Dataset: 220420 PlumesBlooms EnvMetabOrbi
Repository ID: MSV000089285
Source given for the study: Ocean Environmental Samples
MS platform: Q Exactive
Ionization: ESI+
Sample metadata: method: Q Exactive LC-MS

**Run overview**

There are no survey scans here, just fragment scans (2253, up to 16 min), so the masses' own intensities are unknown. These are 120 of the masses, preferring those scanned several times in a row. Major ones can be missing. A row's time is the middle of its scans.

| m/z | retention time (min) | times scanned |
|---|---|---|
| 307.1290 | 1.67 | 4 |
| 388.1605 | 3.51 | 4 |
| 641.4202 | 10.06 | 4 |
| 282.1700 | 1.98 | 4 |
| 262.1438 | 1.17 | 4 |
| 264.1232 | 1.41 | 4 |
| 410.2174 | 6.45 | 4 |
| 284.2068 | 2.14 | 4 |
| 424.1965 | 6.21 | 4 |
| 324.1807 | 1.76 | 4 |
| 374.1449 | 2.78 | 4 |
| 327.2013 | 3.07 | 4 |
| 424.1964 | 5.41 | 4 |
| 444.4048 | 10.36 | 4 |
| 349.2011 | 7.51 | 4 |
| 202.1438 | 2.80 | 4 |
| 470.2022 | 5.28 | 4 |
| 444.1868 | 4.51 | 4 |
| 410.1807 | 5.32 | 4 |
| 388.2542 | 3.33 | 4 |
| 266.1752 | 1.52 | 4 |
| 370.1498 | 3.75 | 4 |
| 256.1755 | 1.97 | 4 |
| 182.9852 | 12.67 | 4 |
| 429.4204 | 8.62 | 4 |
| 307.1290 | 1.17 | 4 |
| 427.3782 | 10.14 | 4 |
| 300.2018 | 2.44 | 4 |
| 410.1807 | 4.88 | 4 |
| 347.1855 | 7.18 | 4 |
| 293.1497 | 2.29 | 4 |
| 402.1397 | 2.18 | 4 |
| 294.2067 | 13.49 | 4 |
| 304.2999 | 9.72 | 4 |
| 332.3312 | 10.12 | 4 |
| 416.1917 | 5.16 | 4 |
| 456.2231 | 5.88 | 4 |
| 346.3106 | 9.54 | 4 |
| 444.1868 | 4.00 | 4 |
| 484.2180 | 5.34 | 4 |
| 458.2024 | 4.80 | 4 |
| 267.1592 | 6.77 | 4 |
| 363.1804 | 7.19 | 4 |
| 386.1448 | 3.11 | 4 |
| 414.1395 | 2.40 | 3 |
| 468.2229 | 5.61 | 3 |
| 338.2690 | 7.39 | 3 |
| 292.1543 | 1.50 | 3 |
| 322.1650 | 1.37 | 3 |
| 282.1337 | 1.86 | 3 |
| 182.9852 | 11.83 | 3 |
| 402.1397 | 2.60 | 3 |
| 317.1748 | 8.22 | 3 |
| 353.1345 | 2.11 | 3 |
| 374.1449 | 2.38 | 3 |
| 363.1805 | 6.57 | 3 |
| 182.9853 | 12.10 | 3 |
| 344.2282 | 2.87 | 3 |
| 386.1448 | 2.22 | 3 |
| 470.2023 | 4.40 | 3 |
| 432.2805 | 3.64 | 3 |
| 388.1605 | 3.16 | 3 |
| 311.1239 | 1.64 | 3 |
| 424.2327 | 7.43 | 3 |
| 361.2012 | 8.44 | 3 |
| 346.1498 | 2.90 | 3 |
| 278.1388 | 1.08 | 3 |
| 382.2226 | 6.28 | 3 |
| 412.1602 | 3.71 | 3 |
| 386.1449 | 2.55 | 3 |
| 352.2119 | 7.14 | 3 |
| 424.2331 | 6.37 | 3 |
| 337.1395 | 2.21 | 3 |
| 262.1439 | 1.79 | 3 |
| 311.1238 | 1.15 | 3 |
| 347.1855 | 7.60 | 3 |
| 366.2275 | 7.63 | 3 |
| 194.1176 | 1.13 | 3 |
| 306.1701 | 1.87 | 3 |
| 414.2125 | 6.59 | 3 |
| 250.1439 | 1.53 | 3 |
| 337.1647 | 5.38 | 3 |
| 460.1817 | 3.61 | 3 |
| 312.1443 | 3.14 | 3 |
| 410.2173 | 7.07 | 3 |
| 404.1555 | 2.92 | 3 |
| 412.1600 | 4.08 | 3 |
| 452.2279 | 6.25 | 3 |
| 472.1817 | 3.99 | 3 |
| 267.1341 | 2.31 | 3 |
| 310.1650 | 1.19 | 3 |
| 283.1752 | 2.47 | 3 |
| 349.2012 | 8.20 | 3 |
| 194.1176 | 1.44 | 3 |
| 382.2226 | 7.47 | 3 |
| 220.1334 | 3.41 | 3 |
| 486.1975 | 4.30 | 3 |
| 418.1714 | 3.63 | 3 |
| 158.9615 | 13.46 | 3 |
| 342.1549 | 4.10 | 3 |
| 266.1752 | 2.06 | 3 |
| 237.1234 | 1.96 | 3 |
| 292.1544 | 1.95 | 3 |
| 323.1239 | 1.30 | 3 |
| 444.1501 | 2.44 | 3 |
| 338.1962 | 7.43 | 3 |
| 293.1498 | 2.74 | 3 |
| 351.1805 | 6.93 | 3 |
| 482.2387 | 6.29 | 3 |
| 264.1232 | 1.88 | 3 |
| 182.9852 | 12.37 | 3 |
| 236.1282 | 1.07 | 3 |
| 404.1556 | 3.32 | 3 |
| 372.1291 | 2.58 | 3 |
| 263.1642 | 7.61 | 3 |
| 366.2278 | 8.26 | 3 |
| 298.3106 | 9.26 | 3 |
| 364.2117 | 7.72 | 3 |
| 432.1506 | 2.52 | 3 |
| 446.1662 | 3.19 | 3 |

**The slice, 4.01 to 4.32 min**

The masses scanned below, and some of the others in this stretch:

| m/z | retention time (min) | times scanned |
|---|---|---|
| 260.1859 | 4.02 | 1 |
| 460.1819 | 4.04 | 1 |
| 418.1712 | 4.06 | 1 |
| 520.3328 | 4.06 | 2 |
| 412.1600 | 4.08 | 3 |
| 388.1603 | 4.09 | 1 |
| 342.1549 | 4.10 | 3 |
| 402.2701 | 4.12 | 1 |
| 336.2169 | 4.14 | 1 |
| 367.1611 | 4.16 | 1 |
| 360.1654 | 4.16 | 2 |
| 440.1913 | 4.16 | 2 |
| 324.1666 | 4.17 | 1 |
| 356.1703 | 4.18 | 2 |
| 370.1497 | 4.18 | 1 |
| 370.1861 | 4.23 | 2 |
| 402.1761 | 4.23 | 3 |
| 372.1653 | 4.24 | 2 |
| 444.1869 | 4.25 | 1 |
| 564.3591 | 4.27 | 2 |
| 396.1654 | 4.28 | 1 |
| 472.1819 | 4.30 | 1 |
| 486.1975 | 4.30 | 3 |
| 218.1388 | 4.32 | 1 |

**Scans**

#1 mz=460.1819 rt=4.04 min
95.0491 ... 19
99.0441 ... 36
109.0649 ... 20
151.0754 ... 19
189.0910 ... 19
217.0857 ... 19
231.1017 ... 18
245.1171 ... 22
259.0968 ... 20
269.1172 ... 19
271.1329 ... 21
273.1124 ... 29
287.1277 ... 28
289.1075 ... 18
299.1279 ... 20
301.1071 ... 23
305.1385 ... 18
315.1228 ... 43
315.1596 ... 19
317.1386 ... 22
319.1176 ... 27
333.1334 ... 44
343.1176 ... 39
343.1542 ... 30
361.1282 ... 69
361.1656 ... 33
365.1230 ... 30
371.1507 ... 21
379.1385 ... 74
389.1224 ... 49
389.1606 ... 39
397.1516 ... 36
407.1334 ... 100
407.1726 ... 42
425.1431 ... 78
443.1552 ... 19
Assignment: Ion C20H30NO11+, likely [M+NH4]+ of C20H26O11; structure open.
Annotated peaks:
m/z 443.1552 C20H27O11+ loss of NH3
m/z 407.1334 C20H23O9+ loss of 2 H2O + NH3
m/z 389.1224 C20H21O8+
m/z 379.1385 C19H23O8+
m/z 365.1230 C18H21O8+
m/z 361.1282 C19H21O7+
m/z 343.1176 C19H19O6+
m/z 333.1334 C18H21O6+
m/z 319.1176 C17H19O6+
m/z 317.1386 C18H21O5+
m/z 315.1596 C19H23O4+
m/z 315.1228 C18H19O5+
m/z 305.1385 C17H21O5+
m/z 301.1071 C17H17O5+
m/z 299.1279 C18H19O4+
m/z 287.1277 C17H19O4+
m/z 271.1329 C17H19O3+
m/z 269.1172 C17H17O3+
m/z 245.1171 C15H17O3+
m/z 231.1017 C14H15O3+
m/z 217.0857 C13H13O3+
m/z 189.0910 C12H13O2+
m/z 151.0754 C9H11O2+
m/z 109.0649 C7H9O+
m/z 99.0441 C5H7O2+
m/z 95.0491 C6H7O+

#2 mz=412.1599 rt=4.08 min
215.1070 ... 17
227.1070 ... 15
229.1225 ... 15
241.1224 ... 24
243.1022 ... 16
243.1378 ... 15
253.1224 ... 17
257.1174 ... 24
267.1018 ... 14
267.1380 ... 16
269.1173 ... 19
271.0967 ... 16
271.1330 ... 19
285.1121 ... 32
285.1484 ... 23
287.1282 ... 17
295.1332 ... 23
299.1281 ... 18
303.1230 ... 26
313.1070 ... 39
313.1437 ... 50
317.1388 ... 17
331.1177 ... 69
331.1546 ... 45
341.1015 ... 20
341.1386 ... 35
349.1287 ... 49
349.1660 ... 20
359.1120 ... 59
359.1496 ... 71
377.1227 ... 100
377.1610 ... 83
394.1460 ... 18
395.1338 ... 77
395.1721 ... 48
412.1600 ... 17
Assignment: Ion C19H26NO9+, likely [M+NH4]+ of C19H22O9; structure open.
Annotated peaks:
m/z 412.1600 C19H26NO9+ precursor
m/z 395.1338 C19H23O9+ loss of NH3
m/z 377.1227 C19H21O8+ loss of H2O + NH3
m/z 359.1120 C19H19O7+ loss of 2 H2O + NH3
m/z 349.1287 C18H21O7+ loss of CH5NO2
m/z 341.1015 C19H17O6+
m/z 331.1177 C18H19O6+
m/z 317.1388 C18H21O5+ loss of CH5NO4
m/z 313.1070 C18H17O5+
m/z 303.1230 C17H19O5+
m/z 299.1281 C18H19O4+
m/z 287.1282 C17H19O4+
m/z 285.1484 C18H21O3+
m/z 285.1121 C17H17O4+
m/z 271.1330 C17H19O3+
m/z 271.0967 C16H15O4+
m/z 269.1173 C17H17O3+
m/z 267.1380 C18H19O2+
m/z 267.1018 C17H15O3+
m/z 257.1174 C16H17O3+
m/z 253.1224 C17H17O2+
m/z 243.1378 C16H19O2+
m/z 243.1022 C15H15O3+
m/z 241.1224 C16H17O2+
m/z 229.1225 C15H17O2+
m/z 227.1070 C15H15O2+
m/z 215.1070 C14H15O2+

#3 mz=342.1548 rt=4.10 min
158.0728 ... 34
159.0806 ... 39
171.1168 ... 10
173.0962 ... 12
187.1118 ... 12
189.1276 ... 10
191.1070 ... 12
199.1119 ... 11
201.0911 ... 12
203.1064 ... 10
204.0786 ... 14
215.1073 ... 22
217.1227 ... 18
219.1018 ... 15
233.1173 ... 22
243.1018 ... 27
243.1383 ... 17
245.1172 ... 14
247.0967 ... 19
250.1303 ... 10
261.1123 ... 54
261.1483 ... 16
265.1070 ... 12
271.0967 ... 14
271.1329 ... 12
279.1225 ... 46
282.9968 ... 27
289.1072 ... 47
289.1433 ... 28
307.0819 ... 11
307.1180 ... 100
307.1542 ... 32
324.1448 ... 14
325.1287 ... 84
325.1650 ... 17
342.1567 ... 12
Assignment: Composition C16H24NO7+; not identified further.
Annotated peaks:
m/z 342.1567 C16H24NO7+ precursor
m/z 325.1287 C16H21O7+ loss of NH3
m/z 324.1448 C16H22NO6+ loss of H2O
m/z 307.1180 C16H19O6+ loss of H2O + NH3
m/z 289.1072 C16H17O5+ loss of 2 H2O + NH3
m/z 279.1225 C15H19O5+ loss of CH5NO2
m/z 271.0967 C16H15O4+
m/z 265.1070 C14H17O5+ loss of C2H7NO2
m/z 261.1123 C15H17O4+
m/z 247.0967 C14H15O4+
m/z 245.1172 C15H17O3+
m/z 243.1018 C15H15O3+
m/z 233.1173 C14H17O3+
m/z 219.1018 C13H15O3+
m/z 217.1227 C14H17O2+
m/z 215.1073 C14H15O2+
m/z 204.0786 C12H12O3+•
m/z 203.1064 C13H15O2+
m/z 201.0911 C13H13O2+
m/z 199.1119 C14H15O+
m/z 191.1070 C12H15O2+
m/z 189.1276 C13H17O+
m/z 187.1118 C13H15O+
m/z 173.0962 C12H13O+
m/z 171.1168 C13H15+
m/z 159.0806 C11H11O+
m/z 158.0728 C11H10O+•

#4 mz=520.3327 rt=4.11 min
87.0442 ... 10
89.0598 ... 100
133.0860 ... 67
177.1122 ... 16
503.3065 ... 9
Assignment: Level 2: undecaethylene glycol | C22H46O12 | [M+NH4]+ | O(CCOCCOCCO)CCOCCOCCOCCOCCOCCOCCOCCO. (Organic oxygen compounds > Organooxygen compounds).
Annotated peaks:
m/z 503.3065 C22H47O12+ loss of NH3
m/z 177.1122 C8H17O4+ (*CCOCCOCCOCCO)
m/z 133.0860 C6H13O3+ (*CCOCCOCCO)
m/z 89.0598 C4H9O2+ (*CCOCCO)
m/z 87.0442 C4H7O2+

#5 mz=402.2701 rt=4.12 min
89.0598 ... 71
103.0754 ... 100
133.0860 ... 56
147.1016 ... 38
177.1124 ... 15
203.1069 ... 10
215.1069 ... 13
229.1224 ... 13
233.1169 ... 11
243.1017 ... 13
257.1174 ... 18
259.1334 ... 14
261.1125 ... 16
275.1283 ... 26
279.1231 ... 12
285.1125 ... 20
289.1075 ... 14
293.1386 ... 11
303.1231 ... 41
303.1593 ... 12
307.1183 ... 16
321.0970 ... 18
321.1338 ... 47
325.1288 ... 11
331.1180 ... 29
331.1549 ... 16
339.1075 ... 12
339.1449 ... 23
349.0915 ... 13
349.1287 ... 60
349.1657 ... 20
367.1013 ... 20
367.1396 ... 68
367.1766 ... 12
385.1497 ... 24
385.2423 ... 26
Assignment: Ion C17H40NO9+, likely [M+NH4]+ of C17H36O9; structure open. Much of the strong signal is not assigned to this ion.

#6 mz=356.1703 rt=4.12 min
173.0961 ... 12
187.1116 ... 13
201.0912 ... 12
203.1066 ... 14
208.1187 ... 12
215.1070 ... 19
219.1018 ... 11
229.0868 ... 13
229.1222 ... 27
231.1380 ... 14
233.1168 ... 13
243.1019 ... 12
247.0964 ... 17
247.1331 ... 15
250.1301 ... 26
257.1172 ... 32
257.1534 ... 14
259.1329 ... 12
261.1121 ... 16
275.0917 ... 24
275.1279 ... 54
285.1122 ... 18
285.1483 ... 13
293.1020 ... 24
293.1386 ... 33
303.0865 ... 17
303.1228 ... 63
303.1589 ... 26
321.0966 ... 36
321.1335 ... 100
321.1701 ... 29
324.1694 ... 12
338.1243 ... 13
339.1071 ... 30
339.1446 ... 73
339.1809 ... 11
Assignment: Composition C17H26NO7+; not identified further.
Annotated peaks:
m/z 339.1446 C17H23O7+ loss of NH3
m/z 321.1335 C17H21O6+ loss of H2O + NH3
m/z 303.1228 C17H19O5+ loss of 2 H2O + NH3
m/z 293.1386 C16H21O5+ loss of CH5NO2
m/z 293.1020 C15H17O6+
m/z 285.1122 C17H17O4+
m/z 275.1279 C16H19O4+
m/z 275.0917 C15H15O5+
m/z 261.1121 C15H17O4+
m/z 259.1329 C16H19O3+
m/z 257.1172 C16H17O3+
m/z 247.1331 C15H19O3+
m/z 247.0964 C14H15O4+
m/z 243.1019 C15H15O3+
m/z 233.1168 C14H17O3+
m/z 231.1380 C15H19O2+
m/z 229.1222 C15H17O2+
m/z 229.0868 C14H13O3+
m/z 219.1018 C13H15O3+
m/z 215.1070 C14H15O2+
m/z 208.1187 C8H18NO5+
m/z 203.1066 C13H15O2+
m/z 187.1116 C13H15O+
m/z 173.0961 C12H13O+

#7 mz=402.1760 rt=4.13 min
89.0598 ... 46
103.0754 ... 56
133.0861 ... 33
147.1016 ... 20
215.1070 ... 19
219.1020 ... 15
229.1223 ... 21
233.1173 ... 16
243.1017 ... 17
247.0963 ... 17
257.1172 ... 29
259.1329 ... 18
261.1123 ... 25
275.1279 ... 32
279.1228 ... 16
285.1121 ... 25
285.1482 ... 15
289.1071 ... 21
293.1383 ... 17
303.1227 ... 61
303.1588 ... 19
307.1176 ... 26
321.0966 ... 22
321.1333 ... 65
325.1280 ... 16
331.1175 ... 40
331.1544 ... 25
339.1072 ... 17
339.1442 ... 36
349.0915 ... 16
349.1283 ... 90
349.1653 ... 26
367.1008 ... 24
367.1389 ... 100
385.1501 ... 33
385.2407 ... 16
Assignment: Ion C18H28NO9+, likely [M+NH4]+ of C18H24O9; structure open.
Annotated peaks:
m/z 385.1501 C18H25O9+ loss of NH3
m/z 367.1389 C18H23O8+ loss of H2O + NH3
m/z 349.1283 C18H21O7+ loss of 2 H2O + NH3
m/z 339.1442 C17H23O7+ loss of CH5NO2
m/z 339.1072 C16H19O8+
m/z 331.1175 C18H19O6+
m/z 325.1280 C16H21O7+ loss of C2H7NO2
m/z 321.1333 C17H21O6+
m/z 321.0966 C16H17O7+
m/z 307.1176 C16H19O6+
m/z 303.1227 C17H19O5+
m/z 293.1383 C16H21O5+
m/z 289.1071 C16H17O5+
m/z 285.1121 C17H17O4+
m/z 279.1228 C15H19O5+
m/z 275.1279 C16H19O4+
m/z 261.1123 C15H17O4+
m/z 259.1329 C16H19O3+
m/z 257.1172 C16H17O3+
m/z 243.1017 C15H15O3+
m/z 233.1173 C14H17O3+
m/z 229.1223 C15H17O2+
m/z 219.1020 C13H15O3+
m/z 215.1070 C14H15O2+
m/z 147.1016 C7H15O3+
m/z 133.0861 C6H13O3+
m/z 103.0754 C5H11O2+
m/z 89.0598 C4H9O2+

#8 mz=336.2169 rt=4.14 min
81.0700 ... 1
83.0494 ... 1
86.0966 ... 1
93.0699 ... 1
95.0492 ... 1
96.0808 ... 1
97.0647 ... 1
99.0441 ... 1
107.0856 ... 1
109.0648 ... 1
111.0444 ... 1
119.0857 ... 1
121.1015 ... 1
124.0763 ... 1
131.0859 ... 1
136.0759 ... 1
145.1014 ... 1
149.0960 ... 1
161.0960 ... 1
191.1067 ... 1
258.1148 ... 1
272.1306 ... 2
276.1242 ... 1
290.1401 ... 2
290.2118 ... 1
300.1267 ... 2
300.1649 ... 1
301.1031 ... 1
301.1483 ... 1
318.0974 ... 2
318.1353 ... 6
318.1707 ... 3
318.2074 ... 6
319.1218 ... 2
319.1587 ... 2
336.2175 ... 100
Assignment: Best ion formula, uncertain: C19H30NO4+.
Annotated peaks:
m/z 336.2175 C19H30NO4+ precursor
m/z 318.2074 C19H28NO3+ loss of H2O
m/z 290.2118 C18H28NO2+ loss of CH2O2
m/z 191.1067 C12H15O2+
m/z 161.0960 C11H13O+
m/z 149.0960 C10H13O+
m/z 145.1014 C11H13+
m/z 136.0759 C8H10NO+
m/z 131.0859 C10H11+
m/z 124.0763 C7H10NO+
m/z 121.1015 C9H13+
m/z 119.0857 C9H11+
m/z 111.0444 C6H7O2+
m/z 109.0648 C7H9O+
m/z 107.0856 C8H11+
m/z 99.0441 C5H7O2+
m/z 97.0647 C6H9O+
m/z 96.0808 C6H10N+
m/z 95.0492 C6H7O+
m/z 93.0699 C7H9+
m/z 86.0966 C5H12N+
m/z 83.0494 C5H7O+
m/z 81.0700 C6H9+

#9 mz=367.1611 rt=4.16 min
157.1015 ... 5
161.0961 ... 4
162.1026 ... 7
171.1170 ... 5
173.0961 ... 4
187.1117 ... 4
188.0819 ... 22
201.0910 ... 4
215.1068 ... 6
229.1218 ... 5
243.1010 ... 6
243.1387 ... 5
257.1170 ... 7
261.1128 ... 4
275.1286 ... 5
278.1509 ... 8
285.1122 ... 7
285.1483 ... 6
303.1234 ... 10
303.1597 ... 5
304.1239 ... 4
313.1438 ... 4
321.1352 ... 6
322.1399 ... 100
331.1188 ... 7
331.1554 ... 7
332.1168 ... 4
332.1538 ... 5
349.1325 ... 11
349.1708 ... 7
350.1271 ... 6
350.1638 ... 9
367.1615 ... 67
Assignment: Best ion formula, uncertain: C16H23N4O6+. A better scan would help confirm this.
Annotated peaks:
m/z 367.1615 C16H23N4O6+ precursor
m/z 322.1399 C15H20N3O5+ loss of CH3NO
m/z 278.1509 C14H20N3O3+ loss of C2H3NO3
m/z 215.1068 C14H15O2+
m/z 201.0910 C13H13O2+
m/z 188.0819 C10H10N3O+
m/z 187.1117 C13H15O+
m/z 173.0961 C12H13O+
m/z 171.1170 C13H15+
m/z 162.1026 C9H12N3+
m/z 161.0961 C11H13O+
m/z 157.1015 C12H13+

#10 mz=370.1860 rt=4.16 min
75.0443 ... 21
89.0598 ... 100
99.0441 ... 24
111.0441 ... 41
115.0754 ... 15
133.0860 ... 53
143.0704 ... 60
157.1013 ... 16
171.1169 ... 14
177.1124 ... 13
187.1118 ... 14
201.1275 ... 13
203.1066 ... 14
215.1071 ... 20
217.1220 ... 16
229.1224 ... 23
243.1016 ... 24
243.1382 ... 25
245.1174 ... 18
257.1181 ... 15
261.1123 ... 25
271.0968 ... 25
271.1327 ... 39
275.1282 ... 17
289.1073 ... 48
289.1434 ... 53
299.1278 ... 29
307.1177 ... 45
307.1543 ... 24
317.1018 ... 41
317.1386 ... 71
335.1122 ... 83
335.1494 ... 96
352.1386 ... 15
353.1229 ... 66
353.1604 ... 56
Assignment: Ion C18H28NO7+, likely [M+NH4]+ of C18H24O7; structure open.
Annotated peaks:
m/z 353.1604 C18H25O7+ loss of NH3
m/z 335.1494 C18H23O6+ loss of H2O + NH3
m/z 317.1386 C18H21O5+ loss of 2 H2O + NH3
m/z 307.1543 C17H23O5+ loss of CH5NO2
m/z 307.1177 C16H19O6+
m/z 299.1278 C18H19O4+
m/z 289.1434 C17H21O4+
m/z 289.1073 C16H17O5+
m/z 275.1282 C16H19O4+
m/z 271.1327 C17H19O3+
m/z 271.0968 C16H15O4+
m/z 261.1123 C15H17O4+
m/z 257.1181 C16H17O3+
m/z 245.1174 C15H17O3+
m/z 243.1382 C16H19O2+
m/z 243.1016 C15H15O3+
m/z 229.1224 C15H17O2+
m/z 217.1220 C14H17O2+
m/z 203.1066 C13H15O2+
m/z 201.1275 C14H17O+
m/z 187.1118 C13H15O+
m/z 177.1124 C8H17O4+
m/z 171.1169 C13H15+
m/z 157.1013 C12H13+
m/z 143.0704 C7H11O3+
m/z 133.0860 C6H13O3+
m/z 115.0754 C6H11O2+
m/z 111.0441 C6H7O2+
m/z 99.0441 C5H7O2+
m/z 89.0598 C4H9O2+
m/z 75.0443 C3H7O2+

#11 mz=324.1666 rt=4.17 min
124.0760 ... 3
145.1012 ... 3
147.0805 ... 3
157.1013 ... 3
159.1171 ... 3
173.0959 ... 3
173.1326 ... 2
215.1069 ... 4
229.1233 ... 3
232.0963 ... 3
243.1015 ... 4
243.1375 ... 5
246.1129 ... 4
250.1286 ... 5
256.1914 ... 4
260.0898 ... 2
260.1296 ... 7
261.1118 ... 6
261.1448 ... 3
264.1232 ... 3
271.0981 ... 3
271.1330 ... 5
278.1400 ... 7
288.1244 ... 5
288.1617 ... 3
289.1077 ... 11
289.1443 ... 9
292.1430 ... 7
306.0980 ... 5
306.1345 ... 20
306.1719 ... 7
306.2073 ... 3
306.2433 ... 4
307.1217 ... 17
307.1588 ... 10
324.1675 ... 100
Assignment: Fragments with one fitting formula: 173.1326 C13H17+, 159.1171 C12H15+, 157.1013 C12H13+, 145.1012 C11H13+, 124.0760 C7H10NO+.

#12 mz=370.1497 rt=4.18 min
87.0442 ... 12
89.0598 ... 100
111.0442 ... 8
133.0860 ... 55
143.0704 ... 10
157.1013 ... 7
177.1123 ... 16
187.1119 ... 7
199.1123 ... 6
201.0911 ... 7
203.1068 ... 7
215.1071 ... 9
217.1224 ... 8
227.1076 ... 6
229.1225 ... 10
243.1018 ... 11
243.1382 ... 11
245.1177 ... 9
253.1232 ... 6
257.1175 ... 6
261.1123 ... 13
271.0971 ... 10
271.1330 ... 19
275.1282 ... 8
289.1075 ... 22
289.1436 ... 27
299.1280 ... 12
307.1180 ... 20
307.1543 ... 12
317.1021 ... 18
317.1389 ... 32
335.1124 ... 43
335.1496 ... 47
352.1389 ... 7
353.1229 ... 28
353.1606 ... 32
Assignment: Ion C17H24NO8+, likely [M+NH4]+ of C17H20O8; structure open.
Annotated peaks:
m/z 353.1229 C17H21O8+ loss of NH3
m/z 352.1389 C17H22NO7+ loss of H2O
m/z 335.1124 C17H19O7+ loss of H2O + NH3
m/z 317.1021 C17H17O6+ loss of 2 H2O + NH3
m/z 307.1180 C16H19O6+ loss of CH5NO2
m/z 289.1075 C16H17O5+
m/z 275.1282 C16H19O4+ loss of CH5NO4
m/z 271.0971 C16H15O4+
m/z 261.1123 C15H17O4+
m/z 257.1175 C16H17O3+
m/z 245.1177 C15H17O3+
m/z 243.1382 C16H19O2+
m/z 243.1018 C15H15O3+
m/z 229.1225 C15H17O2+
m/z 227.1076 C15H15O2+
m/z 217.1224 C14H17O2+
m/z 215.1071 C14H15O2+
m/z 203.1068 C13H15O2+
m/z 201.0911 C13H13O2+
m/z 199.1123 C14H15O+
m/z 187.1119 C13H15O+
m/z 177.1123 C8H17O4+
m/z 157.1013 C12H13+
m/z 143.0704 C7H11O3+
m/z 133.0860 C6H13O3+
m/z 111.0442 C6H7O2+
m/z 89.0598 C4H9O2+
m/z 87.0442 C4H7O2+

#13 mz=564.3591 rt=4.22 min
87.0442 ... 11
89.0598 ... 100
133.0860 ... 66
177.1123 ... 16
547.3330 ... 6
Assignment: dodecaethylene glycol, C24H50O13, [M+NH4]+, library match (level 2). SMILES OCCOCCOCCOCCOCCOCCOCCOCCOCCOCCOCCOCCO.
Annotated peaks:
m/z 547.3330 C24H51O13+ loss of NH3
m/z 177.1123 C8H17O4+ (*CCOCCOCCOCCO)
m/z 133.0860 C6H13O3+ (*CCOCCOCCO)
m/z 89.0598 C4H9O2+ (*CCOCCO)
m/z 87.0442 C4H7O2+

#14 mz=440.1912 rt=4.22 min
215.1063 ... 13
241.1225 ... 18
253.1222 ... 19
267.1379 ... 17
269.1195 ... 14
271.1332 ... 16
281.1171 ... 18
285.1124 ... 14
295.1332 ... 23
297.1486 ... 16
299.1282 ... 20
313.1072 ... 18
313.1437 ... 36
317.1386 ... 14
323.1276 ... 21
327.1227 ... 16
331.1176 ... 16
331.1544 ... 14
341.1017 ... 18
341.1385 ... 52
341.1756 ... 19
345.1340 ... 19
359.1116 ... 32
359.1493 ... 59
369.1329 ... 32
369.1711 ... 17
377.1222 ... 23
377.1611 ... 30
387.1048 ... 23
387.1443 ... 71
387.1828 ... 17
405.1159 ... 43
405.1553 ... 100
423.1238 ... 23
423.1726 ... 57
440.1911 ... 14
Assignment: Ion C21H30NO9+, likely [M+NH4]+ of C21H26O9; structure open.
Annotated peaks:
m/z 440.1911 C21H30NO9+ precursor
m/z 405.1553 C21H25O8+ loss of H2O + NH3
m/z 387.1443 C21H23O7+ loss of 2 H2O + NH3
m/z 377.1222 C19H21O8+
m/z 369.1329 C21H21O6+
m/z 359.1493 C20H23O6+
m/z 345.1340 C19H21O6+
m/z 341.1385 C20H21O5+
m/z 341.1017 C19H17O6+
m/z 331.1544 C19H23O5+
m/z 331.1176 C18H19O6+
m/z 327.1227 C19H19O5+
m/z 323.1276 C20H19O4+
m/z 317.1386 C18H21O5+
m/z 313.1437 C19H21O4+
m/z 313.1072 C18H17O5+
m/z 299.1282 C18H19O4+
m/z 297.1486 C19H21O3+
m/z 295.1332 C19H19O3+
m/z 281.1171 C18H17O3+
m/z 271.1332 C17H19O3+
m/z 267.1379 C18H19O2+
m/z 241.1225 C16H17O2+
m/z 215.1063 C14H15O2+

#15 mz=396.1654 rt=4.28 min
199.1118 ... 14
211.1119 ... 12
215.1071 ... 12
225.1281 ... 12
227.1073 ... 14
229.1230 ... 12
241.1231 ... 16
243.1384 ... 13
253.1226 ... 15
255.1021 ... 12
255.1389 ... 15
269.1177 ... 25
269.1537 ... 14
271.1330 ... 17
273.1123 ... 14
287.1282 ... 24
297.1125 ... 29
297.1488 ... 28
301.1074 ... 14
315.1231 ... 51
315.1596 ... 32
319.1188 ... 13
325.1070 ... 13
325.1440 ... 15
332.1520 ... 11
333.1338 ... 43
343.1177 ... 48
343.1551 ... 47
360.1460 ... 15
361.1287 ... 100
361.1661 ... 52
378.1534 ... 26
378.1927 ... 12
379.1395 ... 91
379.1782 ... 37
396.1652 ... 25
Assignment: Ion C19H26NO8+, likely [M+NH4]+ of C19H22O8; structure open.
Annotated peaks:
m/z 396.1652 C19H26NO8+ precursor
m/z 379.1395 C19H23O8+ loss of NH3
m/z 361.1287 C19H21O7+ loss of H2O + NH3
m/z 343.1177 C19H19O6+ loss of 2 H2O + NH3
m/z 333.1338 C18H21O6+ loss of CH5NO2
m/z 325.1070 C19H17O5+
m/z 319.1188 C17H19O6+ loss of C2H7NO2
m/z 315.1231 C18H19O5+
m/z 301.1074 C17H17O5+
m/z 297.1125 C18H17O4+
m/z 287.1282 C17H19O4+
m/z 273.1123 C16H17O4+
m/z 271.1330 C17H19O3+
m/z 269.1537 C18H21O2+
m/z 269.1177 C17H17O3+
m/z 255.1389 C17H19O2+
m/z 255.1021 C16H15O3+
m/z 253.1226 C17H17O2+
m/z 243.1384 C16H19O2+
m/z 241.1231 C16H17O2+
m/z 229.1230 C15H17O2+
m/z 227.1073 C15H15O2+
m/z 225.1281 C16H17O+
m/z 215.1071 C14H15O2+
m/z 211.1119 C15H15O+
m/z 199.1118 C14H15O+

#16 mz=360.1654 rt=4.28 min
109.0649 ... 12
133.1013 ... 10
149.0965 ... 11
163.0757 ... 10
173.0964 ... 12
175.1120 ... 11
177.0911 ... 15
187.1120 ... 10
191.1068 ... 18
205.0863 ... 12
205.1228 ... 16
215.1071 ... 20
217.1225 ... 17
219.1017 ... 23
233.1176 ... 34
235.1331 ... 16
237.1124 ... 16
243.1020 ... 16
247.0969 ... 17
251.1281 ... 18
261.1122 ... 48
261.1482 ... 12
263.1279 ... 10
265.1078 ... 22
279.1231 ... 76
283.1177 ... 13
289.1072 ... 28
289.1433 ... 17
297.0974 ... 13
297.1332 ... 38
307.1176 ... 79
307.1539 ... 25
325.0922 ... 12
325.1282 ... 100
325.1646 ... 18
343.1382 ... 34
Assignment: Ion C16H26NO8+, likely [M+NH4]+ of C16H22O8; structure open.
Annotated peaks:
m/z 343.1382 C16H23O8+ loss of NH3
m/z 325.1282 C16H21O7+ loss of H2O + NH3
m/z 307.1176 C16H19O6+ loss of 2 H2O + NH3
m/z 297.1332 C15H21O6+ loss of CH5NO2
m/z 297.0974 C14H17O7+
m/z 289.1072 C16H17O5+
m/z 283.1177 C14H19O6+ loss of C2H7NO2
m/z 279.1231 C15H19O5+
m/z 265.1078 C14H17O5+
m/z 263.1279 C15H19O4+
m/z 261.1122 C15H17O4+
m/z 251.1281 C14H19O4+
m/z 247.0969 C14H15O4+
m/z 243.1020 C15H15O3+
m/z 237.1124 C13H17O4+
m/z 235.1331 C14H19O3+
m/z 233.1176 C14H17O3+
m/z 219.1017 C13H15O3+
m/z 217.1225 C14H17O2+
m/z 215.1071 C14H15O2+
m/z 205.1228 C13H17O2+
m/z 191.1068 C12H15O2+
m/z 187.1120 C13H15O+
m/z 177.0911 C11H13O2+
m/z 175.1120 C12H15O+
m/z 173.0964 C12H13O+
m/z 163.0757 C10H11O2+
m/z 149.0965 C10H13O+
m/z 133.1013 C10H13+
m/z 109.0649 C7H9O+

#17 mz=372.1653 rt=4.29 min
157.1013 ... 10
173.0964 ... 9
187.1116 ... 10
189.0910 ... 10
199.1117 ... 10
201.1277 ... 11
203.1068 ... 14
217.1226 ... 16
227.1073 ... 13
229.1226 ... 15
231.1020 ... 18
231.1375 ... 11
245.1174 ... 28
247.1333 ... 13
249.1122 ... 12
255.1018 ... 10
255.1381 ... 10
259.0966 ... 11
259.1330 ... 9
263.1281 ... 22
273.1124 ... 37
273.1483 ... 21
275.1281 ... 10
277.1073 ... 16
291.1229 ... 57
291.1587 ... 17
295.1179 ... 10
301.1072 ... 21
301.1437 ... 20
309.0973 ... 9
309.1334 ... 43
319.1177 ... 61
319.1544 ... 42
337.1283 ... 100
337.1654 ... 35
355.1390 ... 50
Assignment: Ion C17H26NO8+, likely [M+NH4]+ of C17H22O8; structure open.
Annotated peaks:
m/z 355.1390 C17H23O8+ loss of NH3
m/z 337.1283 C17H21O7+ loss of H2O + NH3
m/z 319.1177 C17H19O6+ loss of 2 H2O + NH3
m/z 309.1334 C16H21O6+ loss of CH5NO2
m/z 309.0973 C15H17O7+
m/z 301.1072 C17H17O5+
m/z 295.1179 C15H19O6+ loss of C2H7NO2
m/z 291.1229 C16H19O5+
m/z 277.1073 C15H17O5+
m/z 275.1281 C16H19O4+
m/z 273.1124 C16H17O4+
m/z 263.1281 C15H19O4+
m/z 259.1330 C16H19O3+
m/z 259.0966 C15H15O4+
m/z 255.1018 C16H15O3+
m/z 249.1122 C14H17O4+
m/z 247.1333 C15H19O3+
m/z 245.1174 C15H17O3+
m/z 231.1375 C15H19O2+
m/z 231.1020 C14H15O3+
m/z 229.1226 C15H17O2+
m/z 227.1073 C15H15O2+
m/z 217.1226 C14H17O2+
m/z 203.1068 C13H15O2+
m/z 201.1277 C14H17O+
m/z 199.1117 C14H15O+
m/z 189.0910 C12H13O2+
m/z 187.1116 C13H15O+
m/z 173.0964 C12H13O+
m/z 157.1013 C12H13+

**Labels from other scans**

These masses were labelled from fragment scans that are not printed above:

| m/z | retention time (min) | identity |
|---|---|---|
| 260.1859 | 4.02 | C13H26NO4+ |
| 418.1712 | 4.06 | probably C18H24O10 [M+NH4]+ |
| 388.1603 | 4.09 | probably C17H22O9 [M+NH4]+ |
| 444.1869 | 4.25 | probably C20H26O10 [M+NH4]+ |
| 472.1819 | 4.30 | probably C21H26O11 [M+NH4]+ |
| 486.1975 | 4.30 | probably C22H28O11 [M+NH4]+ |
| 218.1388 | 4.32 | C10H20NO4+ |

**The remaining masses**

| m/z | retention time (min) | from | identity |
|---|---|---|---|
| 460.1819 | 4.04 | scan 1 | probably C20H26O11 [M+NH4]+ |
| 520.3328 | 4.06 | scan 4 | putatively undecaethylene glycol, C22H46O12 [M+NH4]+, usually a lab contaminant |
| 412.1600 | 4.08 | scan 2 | probably C19H22O9 [M+NH4]+ |
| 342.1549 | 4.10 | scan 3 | C16H24NO7+ |
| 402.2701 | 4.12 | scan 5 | probably C17H36O9 [M+NH4]+ (the spectrum may be mixed) |
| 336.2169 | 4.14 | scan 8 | tentatively C19H30NO4+ |
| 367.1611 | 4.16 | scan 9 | tentatively C16H23N4O6+ |
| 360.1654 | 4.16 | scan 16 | probably C16H22O8 [M+NH4]+ |
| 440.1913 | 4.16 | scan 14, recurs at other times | probably C21H26O9 [M+NH4]+ (perhaps background, or a peak's tail) |
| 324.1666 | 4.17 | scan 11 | not assigned |
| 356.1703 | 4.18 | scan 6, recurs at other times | C17H26NO7+ (perhaps background, or a peak's tail) |
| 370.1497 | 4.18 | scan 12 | probably C17H20O8 [M+NH4]+ |
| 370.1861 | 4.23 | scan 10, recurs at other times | probably C18H24O7 [M+NH4]+ (perhaps background, or a peak's tail) |
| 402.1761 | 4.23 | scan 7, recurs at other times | probably C18H24O9 [M+NH4]+ (perhaps background, or a peak's tail) |
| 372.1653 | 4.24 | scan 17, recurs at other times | probably C17H22O8 [M+NH4]+ (perhaps background, or a peak's tail) |
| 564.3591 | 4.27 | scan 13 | putatively dodecaethylene glycol, C24H50O13 [M+NH4]+, usually a lab contaminant |
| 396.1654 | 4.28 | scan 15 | probably C19H22O8 [M+NH4]+ |